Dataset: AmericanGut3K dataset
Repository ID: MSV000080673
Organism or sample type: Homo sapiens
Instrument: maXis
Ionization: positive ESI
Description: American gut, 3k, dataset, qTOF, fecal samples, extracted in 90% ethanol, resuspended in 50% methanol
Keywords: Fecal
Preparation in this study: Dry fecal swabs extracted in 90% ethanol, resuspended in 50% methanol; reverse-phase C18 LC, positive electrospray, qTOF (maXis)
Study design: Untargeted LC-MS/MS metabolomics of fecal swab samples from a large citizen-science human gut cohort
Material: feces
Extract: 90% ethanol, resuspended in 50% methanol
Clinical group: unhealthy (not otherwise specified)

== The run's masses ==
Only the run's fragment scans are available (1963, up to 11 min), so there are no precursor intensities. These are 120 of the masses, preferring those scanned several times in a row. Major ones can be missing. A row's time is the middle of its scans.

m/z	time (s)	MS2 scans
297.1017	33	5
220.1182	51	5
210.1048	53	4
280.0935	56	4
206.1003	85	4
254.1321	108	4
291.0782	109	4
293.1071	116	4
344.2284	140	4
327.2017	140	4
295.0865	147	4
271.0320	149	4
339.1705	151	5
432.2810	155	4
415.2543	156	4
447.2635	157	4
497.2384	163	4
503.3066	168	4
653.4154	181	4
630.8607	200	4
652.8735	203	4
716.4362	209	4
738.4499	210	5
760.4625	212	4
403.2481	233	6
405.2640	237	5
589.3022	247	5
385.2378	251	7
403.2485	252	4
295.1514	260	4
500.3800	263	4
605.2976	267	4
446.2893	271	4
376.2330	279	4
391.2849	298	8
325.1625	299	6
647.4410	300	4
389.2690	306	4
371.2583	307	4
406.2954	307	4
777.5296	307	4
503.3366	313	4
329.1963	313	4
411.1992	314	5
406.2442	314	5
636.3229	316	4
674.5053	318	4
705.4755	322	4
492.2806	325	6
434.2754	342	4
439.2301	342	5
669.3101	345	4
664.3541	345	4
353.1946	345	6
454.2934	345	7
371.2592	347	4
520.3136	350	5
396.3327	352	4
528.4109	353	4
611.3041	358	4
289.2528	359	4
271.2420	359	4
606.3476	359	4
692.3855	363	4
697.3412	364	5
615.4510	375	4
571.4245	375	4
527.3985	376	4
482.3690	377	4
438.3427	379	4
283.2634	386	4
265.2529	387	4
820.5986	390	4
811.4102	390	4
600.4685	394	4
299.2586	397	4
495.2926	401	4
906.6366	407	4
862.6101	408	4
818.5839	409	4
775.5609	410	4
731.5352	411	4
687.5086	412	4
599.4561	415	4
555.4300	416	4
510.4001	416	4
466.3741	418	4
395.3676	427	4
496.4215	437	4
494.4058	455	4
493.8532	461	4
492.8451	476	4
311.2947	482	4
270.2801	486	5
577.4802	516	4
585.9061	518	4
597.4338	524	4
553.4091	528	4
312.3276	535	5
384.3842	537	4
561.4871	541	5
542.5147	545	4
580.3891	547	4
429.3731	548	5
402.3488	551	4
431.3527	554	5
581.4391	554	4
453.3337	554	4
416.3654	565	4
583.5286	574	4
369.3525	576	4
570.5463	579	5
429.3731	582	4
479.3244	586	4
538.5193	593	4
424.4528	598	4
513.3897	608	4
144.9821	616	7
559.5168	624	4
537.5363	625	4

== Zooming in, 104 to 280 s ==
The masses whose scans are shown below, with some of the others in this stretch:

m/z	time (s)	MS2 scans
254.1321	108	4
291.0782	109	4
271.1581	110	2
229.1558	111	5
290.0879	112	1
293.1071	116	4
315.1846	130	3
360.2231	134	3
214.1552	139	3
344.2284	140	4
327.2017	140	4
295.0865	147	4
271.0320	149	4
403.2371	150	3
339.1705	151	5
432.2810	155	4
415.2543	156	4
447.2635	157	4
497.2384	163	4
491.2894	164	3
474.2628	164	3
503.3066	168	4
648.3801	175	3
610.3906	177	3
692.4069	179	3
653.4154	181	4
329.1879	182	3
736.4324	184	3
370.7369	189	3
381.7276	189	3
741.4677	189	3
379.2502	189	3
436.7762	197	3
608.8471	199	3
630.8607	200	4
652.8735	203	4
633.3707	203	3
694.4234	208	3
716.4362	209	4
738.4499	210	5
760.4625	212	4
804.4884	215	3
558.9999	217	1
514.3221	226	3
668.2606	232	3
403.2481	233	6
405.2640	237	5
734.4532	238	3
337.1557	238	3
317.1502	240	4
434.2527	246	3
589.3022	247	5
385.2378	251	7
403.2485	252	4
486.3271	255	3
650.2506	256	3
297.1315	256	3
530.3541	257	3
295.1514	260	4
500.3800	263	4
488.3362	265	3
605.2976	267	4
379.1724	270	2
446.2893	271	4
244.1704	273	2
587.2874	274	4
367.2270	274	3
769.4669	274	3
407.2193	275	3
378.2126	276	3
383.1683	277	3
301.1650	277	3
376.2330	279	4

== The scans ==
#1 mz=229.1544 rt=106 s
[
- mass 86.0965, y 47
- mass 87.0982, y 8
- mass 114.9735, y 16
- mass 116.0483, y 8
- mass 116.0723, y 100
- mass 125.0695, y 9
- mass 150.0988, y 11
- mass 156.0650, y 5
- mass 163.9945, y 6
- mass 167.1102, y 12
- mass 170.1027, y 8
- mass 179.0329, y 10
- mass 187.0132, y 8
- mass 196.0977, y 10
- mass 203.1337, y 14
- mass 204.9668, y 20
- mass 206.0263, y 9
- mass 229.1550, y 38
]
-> Composition C11H21N2O3+; not identified further. This scan alone may not settle the call. Much of the strong signal is not assigned to this ion.

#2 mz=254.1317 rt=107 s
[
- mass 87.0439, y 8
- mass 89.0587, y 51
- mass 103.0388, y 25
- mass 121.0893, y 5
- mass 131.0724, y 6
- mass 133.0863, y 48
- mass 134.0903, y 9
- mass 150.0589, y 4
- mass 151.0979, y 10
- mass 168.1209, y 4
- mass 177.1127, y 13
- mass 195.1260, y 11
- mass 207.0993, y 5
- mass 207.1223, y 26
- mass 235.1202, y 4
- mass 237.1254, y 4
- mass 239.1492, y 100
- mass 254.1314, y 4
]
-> Unknown.

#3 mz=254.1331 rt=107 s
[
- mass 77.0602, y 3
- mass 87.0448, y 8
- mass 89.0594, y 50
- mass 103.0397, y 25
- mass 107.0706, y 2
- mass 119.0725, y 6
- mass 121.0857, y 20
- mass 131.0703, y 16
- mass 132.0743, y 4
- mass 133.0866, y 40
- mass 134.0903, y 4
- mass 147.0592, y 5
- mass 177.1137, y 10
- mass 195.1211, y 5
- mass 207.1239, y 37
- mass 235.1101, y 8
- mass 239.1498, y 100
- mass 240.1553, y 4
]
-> Low-mass fragments fit 121.0857 C5H13O3+, 89.0594 C4H9O2+. Commonly read as 89.0594 (polyethylene glycol unit), though other structures fit.

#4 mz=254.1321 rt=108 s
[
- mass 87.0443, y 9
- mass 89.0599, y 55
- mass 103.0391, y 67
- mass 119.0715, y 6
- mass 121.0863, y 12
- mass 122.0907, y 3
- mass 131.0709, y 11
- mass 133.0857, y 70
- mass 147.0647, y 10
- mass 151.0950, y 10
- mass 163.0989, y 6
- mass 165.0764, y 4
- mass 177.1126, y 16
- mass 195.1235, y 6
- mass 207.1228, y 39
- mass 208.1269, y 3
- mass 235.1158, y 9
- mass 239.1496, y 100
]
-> Likely magnesium adduct ion: MgC8H21N3O3Na+.

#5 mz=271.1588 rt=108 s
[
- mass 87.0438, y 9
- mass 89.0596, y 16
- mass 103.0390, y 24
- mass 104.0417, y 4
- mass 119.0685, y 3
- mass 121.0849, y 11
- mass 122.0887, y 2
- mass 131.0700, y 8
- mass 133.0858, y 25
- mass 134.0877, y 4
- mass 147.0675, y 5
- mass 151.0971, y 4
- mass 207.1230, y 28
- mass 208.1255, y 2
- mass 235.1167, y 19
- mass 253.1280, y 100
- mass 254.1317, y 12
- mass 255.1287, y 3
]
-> Not annotated.

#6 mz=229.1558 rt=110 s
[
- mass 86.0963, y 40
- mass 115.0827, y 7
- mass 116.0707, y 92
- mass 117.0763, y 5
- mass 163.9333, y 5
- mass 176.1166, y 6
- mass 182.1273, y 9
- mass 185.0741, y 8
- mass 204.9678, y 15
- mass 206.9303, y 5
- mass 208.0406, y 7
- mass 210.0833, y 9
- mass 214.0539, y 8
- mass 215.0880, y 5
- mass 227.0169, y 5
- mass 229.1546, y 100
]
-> Ion C11H21N2O3+, likely [M+H]+ of C11H20N2O3; structure open. This scan alone may not settle the call.
Assigned peaks:
86.0963 C5H12N+ (loss of C6H9NO3)
116.0707 C5H10NO2+ (loss of C6H11NO)
229.1546 C11H21N2O3+ precursor
Structure candidates for C11H20N2O3 [M+H]+, most likely first:
H-Ile-Pro-OH, CCC(C)C(N)C(=O)N1CCCC1C(=O)O: 14%
Leucylproline, CC(C)CC(N)C(=O)N1CCCC1C(=O)O: 10%
not listed: 76%

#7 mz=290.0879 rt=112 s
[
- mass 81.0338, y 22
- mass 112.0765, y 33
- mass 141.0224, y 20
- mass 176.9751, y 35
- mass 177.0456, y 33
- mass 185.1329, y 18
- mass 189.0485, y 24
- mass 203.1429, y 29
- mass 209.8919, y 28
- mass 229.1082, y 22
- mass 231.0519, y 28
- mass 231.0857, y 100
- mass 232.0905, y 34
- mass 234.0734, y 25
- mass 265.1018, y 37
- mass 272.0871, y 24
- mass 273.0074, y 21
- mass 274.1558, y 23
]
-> Low-mass fragments fit 112.0765 C6H10NO+, 81.0338 C5H5O+.

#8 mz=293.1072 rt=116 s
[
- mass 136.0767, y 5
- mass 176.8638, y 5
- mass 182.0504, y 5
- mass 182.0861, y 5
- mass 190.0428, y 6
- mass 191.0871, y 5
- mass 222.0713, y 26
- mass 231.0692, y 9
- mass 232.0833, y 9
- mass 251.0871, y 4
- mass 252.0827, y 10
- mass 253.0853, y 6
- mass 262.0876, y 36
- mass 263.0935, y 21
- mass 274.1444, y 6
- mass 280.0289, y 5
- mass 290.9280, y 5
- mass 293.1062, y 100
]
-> Unassigned.

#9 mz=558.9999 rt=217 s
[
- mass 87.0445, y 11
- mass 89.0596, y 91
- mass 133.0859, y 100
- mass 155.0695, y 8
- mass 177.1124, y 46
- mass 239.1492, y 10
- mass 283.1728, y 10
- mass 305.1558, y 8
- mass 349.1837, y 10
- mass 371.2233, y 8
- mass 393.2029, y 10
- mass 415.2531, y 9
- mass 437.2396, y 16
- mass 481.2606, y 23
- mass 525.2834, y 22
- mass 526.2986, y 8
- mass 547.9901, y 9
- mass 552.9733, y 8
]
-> Low-mass fragments fit 89.0596 C4H9O2+, 87.0445 C4H7O2+. Commonly read as 89.0596 (polyethylene glycol unit), though other structures fit.

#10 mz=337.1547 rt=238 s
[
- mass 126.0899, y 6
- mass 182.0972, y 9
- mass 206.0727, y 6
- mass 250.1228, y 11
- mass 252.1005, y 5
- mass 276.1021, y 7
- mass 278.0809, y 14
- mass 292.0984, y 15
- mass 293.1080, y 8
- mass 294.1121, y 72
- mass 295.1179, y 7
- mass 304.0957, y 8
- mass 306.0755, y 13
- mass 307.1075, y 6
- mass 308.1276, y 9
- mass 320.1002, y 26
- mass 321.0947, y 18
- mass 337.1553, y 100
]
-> Ion C20H21N2O3+, likely [M+H]+ of C20H20N2O3; structure open.
Assigned peaks:
182.0972 C13H12N+ (loss of C7H9NO3)
250.1228 C17H16NO+ (loss of C3H5NO2)
276.1021 C18H14NO2+ (loss of C2H7NO)
278.0809 C17H12NO3+ (loss of C3H9N)
292.0984 C18H14NO3+ (loss of C2H7N)
294.1121 C18H16NO3+ (loss of C2H5N)
307.1075 C18H15N2O3+ (loss of C2H6)
308.1276 C19H18NO3+ (loss of CH3N)

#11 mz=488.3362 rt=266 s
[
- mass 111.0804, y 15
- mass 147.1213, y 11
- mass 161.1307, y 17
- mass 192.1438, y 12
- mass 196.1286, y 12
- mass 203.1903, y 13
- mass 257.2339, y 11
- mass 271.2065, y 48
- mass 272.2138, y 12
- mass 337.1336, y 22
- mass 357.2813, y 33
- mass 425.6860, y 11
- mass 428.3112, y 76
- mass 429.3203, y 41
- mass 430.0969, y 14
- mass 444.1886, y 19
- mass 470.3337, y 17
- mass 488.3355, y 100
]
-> Composition C29H46NO5+; not identified further. This scan alone may not settle the call.

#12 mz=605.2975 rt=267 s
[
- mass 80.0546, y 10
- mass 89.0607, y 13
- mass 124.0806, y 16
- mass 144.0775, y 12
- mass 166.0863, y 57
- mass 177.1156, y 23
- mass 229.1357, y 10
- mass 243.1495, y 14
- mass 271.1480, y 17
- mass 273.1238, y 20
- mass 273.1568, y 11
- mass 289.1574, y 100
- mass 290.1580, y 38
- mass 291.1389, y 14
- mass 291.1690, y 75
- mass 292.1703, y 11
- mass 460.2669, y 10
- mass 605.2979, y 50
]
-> Ion C33H41N4O7+, likely [M+H]+ of C33H40N4O7; structure open. This scan alone may not settle the call.
Assigned peaks:
144.0775 C5H10N3O2+
166.0863 C9H12NO2+
177.1156 C11H15NO+•
243.1495 C15H19N2O+
271.1480 C21H19+
273.1238 C15H17N2O3+
273.1568 C11H21N4O4+
289.1574 C19H19N3+•
291.1389 C20H19O2+
605.2979 C33H41N4O7+ precursor

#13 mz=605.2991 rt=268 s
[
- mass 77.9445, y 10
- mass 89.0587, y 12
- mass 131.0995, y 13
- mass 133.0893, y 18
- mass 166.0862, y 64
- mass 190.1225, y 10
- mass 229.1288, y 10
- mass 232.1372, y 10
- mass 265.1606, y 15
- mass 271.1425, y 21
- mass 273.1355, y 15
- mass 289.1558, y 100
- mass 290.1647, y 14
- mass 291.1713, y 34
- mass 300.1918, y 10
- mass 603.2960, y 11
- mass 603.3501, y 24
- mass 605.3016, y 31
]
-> Ion C33H41N4O7+, likely [M+H]+ of C33H40N4O7; structure open. This scan alone may not settle the call.
Assigned peaks:
166.0862 C9H12NO2+
190.1225 C12H16NO+
271.1425 C13H21NO5+•
273.1355 C14H17N4O2+
289.1558 C16H21N2O3+
290.1647 C19H20N3+
291.1713 C16H23N2O3+
300.1918 C14H26N3O4+
605.3016 C33H41N4O7+ precursor

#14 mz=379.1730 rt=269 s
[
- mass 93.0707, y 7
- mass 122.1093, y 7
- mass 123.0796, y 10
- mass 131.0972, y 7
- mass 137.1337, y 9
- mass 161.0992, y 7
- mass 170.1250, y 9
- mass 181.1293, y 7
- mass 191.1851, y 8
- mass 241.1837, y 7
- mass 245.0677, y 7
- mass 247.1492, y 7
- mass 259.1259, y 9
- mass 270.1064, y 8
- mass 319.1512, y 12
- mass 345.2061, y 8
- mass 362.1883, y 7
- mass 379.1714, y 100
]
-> Best ion formula, uncertain: C18H28NaO7+.

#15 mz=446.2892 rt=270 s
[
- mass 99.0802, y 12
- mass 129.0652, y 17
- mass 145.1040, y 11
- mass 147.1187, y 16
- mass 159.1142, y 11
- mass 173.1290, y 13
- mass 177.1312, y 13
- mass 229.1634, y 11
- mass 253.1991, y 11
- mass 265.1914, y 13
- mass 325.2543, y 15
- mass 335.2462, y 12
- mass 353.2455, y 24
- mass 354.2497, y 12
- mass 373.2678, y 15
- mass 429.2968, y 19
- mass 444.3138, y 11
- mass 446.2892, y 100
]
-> Composition C26H40NO5+; not identified further. This scan alone may not settle the call.

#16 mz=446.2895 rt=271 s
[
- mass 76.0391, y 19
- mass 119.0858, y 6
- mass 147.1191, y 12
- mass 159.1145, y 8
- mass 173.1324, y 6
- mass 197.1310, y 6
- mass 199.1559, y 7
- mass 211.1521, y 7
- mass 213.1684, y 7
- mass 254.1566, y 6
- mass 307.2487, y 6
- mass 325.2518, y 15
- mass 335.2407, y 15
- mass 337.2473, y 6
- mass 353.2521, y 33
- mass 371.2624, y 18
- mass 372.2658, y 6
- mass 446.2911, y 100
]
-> Composition C26H40NO5+; not identified further. This scan alone may not settle the call.

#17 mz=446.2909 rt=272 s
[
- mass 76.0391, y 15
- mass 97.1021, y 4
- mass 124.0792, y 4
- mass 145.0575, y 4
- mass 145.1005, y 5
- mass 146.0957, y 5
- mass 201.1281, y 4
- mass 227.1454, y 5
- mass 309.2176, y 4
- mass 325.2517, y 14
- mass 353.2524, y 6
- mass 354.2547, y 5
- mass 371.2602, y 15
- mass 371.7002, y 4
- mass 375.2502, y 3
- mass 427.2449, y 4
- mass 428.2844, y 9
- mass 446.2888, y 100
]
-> Best ion formula, uncertain: C26H40NO5+.

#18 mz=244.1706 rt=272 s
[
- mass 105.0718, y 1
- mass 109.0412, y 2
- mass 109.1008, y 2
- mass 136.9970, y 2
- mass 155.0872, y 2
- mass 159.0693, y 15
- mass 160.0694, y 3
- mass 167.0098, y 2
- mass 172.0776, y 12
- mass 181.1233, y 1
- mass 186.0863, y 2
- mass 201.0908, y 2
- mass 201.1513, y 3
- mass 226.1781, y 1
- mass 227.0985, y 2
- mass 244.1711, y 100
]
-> Best ion formula, uncertain: C16H22NO+. This scan alone may not settle the call.

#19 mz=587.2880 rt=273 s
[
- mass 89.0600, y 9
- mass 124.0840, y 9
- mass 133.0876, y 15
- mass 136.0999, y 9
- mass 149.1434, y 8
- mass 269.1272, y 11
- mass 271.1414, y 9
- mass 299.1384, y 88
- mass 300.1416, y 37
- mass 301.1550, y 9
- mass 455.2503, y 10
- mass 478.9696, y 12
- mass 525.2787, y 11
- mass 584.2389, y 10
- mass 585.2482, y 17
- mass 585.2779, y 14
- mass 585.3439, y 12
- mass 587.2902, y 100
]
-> Best ion formula, uncertain: C33H39N4O6+. This scan alone may not settle the call.

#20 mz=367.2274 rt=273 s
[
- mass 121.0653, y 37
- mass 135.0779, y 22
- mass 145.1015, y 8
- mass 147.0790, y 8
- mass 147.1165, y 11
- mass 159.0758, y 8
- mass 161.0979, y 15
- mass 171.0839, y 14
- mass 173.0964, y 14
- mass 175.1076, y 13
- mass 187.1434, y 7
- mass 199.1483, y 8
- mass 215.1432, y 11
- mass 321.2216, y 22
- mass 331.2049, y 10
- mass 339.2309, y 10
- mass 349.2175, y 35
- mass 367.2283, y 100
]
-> Composition C24H31O3+; not identified further.

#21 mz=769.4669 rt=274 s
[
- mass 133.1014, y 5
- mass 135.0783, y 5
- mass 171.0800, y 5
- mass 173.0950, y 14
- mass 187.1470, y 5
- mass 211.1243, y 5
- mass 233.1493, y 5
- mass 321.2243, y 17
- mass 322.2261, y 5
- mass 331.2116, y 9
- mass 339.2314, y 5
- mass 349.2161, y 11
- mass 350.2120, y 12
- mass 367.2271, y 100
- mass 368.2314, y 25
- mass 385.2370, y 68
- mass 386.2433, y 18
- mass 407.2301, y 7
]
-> Best ion formula, uncertain: C48H65O8+. Another ion of the same compound would help confirm this.
Assigned peaks:
171.0800 C12H11O+
331.2116 C17H31O6+
339.2314 C23H31O2+
349.2161 C24H29O2+
367.2271 C24H31O3+
385.2370 C24H33O4+

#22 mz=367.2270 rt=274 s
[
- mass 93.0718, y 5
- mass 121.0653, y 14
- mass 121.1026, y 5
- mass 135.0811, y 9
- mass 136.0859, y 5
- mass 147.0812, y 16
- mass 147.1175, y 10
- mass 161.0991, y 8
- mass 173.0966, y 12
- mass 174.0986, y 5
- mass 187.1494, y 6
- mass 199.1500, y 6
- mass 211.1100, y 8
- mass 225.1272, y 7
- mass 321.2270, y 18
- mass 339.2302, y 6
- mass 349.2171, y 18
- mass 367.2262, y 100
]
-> Composition C24H31O3+; not identified further. This scan alone may not settle the call.

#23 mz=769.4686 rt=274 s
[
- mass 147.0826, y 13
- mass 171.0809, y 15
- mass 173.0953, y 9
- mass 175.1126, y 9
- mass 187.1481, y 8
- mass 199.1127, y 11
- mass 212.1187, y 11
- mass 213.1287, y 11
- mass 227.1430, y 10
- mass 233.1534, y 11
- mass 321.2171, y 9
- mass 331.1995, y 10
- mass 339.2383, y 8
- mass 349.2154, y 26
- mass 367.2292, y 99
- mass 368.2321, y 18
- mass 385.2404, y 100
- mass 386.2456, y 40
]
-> Best ion formula, uncertain: C48H65O8+.

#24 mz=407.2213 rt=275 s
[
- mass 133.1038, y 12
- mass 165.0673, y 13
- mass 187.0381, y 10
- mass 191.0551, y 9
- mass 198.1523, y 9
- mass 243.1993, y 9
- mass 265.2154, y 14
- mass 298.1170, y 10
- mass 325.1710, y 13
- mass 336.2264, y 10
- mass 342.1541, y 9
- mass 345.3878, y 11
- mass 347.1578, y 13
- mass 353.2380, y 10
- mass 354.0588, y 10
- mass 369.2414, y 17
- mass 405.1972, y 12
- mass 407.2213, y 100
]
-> Best ion formula, uncertain: C24H32NaO4+. Another ion of the same compound would help confirm this.

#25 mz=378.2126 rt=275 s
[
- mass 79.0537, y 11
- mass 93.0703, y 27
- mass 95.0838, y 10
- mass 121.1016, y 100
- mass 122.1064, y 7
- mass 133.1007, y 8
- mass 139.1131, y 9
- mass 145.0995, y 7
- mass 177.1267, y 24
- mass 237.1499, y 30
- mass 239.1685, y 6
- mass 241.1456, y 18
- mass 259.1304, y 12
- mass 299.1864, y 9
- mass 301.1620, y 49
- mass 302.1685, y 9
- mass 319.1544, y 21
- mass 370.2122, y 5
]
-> Best ion formula, uncertain: C17H32NO8+. This scan alone may not settle the call.
Assigned peaks:
79.0537 C6H7+
93.0703 C7H9+
121.1016 C9H13+
237.1499 C14H21O3+
241.1456 C16H19NO+•
299.1864 C16H27O5+ (loss of CH5NO3)

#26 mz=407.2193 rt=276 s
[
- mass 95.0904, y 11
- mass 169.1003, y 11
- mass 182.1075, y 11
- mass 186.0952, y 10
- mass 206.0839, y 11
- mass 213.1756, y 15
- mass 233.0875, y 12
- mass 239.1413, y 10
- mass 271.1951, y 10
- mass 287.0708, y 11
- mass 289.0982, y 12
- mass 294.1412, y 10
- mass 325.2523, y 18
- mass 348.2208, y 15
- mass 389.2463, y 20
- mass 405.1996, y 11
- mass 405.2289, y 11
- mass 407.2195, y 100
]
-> Composition C24H32NaO4+; not identified further. Another ion of the same compound would help confirm this. Much of the strong signal is not assigned to this ion.

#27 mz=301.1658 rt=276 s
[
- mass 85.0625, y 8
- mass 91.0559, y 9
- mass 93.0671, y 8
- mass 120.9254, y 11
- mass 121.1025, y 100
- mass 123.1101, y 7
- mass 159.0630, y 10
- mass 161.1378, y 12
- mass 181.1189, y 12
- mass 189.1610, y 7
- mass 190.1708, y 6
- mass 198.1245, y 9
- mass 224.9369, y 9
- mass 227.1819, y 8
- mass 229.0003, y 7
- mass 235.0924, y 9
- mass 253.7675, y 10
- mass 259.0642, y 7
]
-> Best ion formula, uncertain: C15H25O6+. This scan alone may not settle the call.

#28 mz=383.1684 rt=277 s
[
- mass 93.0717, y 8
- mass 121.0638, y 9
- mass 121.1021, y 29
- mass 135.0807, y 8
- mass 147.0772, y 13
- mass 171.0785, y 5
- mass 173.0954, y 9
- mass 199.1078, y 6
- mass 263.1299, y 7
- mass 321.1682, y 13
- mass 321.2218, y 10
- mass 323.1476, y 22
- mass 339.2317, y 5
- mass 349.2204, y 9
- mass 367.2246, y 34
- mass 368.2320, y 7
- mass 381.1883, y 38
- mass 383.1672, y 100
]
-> Best ion formula, uncertain: C17H28NaO8+. This scan alone may not settle the call.

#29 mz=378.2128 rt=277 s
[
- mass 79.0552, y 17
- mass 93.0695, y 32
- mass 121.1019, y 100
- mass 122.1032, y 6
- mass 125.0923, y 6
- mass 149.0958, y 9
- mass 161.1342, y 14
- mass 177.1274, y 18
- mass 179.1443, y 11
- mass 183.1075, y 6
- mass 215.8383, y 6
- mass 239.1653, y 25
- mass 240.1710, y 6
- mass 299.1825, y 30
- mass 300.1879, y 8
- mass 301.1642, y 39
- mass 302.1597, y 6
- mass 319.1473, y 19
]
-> Best ion formula, uncertain: C17H32NO8+. This scan alone may not settle the call.
Assigned peaks:
79.0552 C6H7+
93.0695 C7H9+
121.1019 C9H13+
149.0958 C10H13O+
177.1274 C12H17O+
239.1653 C14H23O3+ (loss of C3H9NO5)
301.1642 C15H25O6+ (loss of C2H7NO2)
302.1597 C14H24NO6+ (loss of C3H8O2)

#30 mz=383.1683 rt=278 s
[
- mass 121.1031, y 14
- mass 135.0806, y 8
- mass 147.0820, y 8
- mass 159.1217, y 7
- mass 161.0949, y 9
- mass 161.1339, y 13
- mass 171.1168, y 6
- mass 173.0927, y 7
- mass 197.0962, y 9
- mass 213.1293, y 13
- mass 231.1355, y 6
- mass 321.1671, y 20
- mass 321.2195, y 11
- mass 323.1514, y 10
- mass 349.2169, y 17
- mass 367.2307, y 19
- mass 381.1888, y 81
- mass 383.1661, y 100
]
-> Best ion formula, uncertain: C17H28NaO8+. This scan alone may not settle the call.

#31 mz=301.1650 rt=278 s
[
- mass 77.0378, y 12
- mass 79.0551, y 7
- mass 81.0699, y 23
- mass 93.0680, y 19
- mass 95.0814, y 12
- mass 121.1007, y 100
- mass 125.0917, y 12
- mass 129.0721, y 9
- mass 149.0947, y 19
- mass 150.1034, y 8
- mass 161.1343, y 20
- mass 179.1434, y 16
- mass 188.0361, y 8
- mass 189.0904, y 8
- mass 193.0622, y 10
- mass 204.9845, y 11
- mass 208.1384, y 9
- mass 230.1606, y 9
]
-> Best ion formula, uncertain: C15H25O6+.
Assigned peaks:
77.0378 C6H5+
79.0551 C6H7+
81.0699 C6H9+
121.1007 C9H13+ (loss of C6H12O6)
179.1434 C12H19O+ (loss of C3H6O5)
189.0904 C12H13O2+

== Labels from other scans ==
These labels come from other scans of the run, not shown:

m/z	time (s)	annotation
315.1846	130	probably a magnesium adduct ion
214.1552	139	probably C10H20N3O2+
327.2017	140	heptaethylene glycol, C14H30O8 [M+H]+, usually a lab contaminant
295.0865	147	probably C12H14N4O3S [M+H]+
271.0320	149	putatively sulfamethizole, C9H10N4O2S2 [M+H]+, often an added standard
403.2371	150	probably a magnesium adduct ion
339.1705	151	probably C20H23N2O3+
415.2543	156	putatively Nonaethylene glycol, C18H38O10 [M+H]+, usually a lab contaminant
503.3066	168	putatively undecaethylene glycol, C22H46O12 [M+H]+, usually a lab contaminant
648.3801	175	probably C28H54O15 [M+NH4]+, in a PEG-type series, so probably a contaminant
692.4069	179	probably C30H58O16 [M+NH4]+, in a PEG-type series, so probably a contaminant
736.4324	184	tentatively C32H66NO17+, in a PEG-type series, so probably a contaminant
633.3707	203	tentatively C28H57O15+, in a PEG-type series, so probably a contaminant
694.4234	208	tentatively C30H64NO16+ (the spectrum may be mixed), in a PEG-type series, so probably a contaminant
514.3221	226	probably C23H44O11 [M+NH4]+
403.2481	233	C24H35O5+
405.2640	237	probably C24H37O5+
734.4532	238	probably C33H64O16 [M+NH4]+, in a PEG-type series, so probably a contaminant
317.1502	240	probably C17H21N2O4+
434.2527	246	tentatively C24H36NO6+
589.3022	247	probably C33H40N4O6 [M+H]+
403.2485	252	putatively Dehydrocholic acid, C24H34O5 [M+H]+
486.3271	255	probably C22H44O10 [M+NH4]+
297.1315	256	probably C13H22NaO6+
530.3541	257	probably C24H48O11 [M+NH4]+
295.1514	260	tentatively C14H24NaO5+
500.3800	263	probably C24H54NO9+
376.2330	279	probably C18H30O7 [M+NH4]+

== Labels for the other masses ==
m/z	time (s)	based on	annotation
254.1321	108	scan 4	probably a magnesium adduct ion
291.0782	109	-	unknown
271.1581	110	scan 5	unknown
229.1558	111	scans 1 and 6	probably C11H20N2O3 [M+H]+
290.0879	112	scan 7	unknown
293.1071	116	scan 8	unknown
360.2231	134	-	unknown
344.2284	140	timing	probably [M+NH4]+ of the molecule that gives 327.2017 (heptaethylene glycol), usually a lab contaminant
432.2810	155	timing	probably [M+NH4]+ of the molecule that gives 415.2543 (putatively Nonaethylene glycol), usually a lab contaminant
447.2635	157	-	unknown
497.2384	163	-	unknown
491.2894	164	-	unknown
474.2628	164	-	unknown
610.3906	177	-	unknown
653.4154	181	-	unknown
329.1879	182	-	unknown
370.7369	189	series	likely a PEG-type polymer or detergent, in a series 44.026 Da apart in neutral mass
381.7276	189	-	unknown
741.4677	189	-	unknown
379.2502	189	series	likely a PEG-type polymer or detergent, in a series 44.026 Da apart in neutral mass
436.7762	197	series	likely a PEG-type polymer or detergent, in a series 44.026 Da apart in neutral mass
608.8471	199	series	likely a PEG-type polymer or detergent, in a series 44.026 Da apart in neutral mass
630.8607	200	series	likely a PEG-type polymer or detergent, in a series 44.026 Da apart in neutral mass
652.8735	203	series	likely a PEG-type polymer or detergent, in a series 44.026 Da apart in neutral mass
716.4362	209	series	likely a PEG-type polymer or detergent, in a series 44.026 Da apart in neutral mass
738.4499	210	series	likely a PEG-type polymer or detergent, in a series 44.026 Da apart in neutral mass
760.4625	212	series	likely a PEG-type polymer or detergent, in a series 44.026 Da apart in neutral mass
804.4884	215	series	likely a PEG-type polymer or detergent, in a series 44.026 Da apart in neutral mass
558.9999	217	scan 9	unknown
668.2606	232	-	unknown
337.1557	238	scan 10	probably C20H20N2O3 [M+H]+
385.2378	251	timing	probably [M+H-H2O]+ of the molecule that gives 403.2485 (putatively Dehydrocholic acid)
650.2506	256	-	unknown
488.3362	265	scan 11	probably C29H46NO5+
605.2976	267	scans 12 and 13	probably C33H40N4O7 [M+H]+
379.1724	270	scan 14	tentatively C18H28NaO7+
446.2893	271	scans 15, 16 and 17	probably C26H40NO5+
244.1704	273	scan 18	tentatively C16H22NO+
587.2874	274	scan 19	tentatively C33H39N4O6+
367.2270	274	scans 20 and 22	probably C24H31O3+
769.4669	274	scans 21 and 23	tentatively C48H65O8+
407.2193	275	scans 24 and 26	tentatively C24H32NaO4+
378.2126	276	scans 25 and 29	tentatively C17H32NO8+
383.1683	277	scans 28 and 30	tentatively C17H28NaO8+
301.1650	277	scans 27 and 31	tentatively C15H25O6+

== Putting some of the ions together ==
- At 140 s, 2 masses probably come from one molecule, heptaethylene glycol (C14H30O8), usually a lab contaminant: 327.2017 [M+H]+ and 344.2284 [M+NH4]+.
- At 156 s, 2 masses probably come from one molecule, putatively Nonaethylene glycol (C18H38O10), usually a lab contaminant: 415.2543 [M+H]+ and 432.2810 [M+NH4]+.
- At 252 s, 2 masses probably come from one molecule, putatively Dehydrocholic acid (C24H34O5): 403.2485 [M+H]+ and 385.2378 [M+H-H2O]+.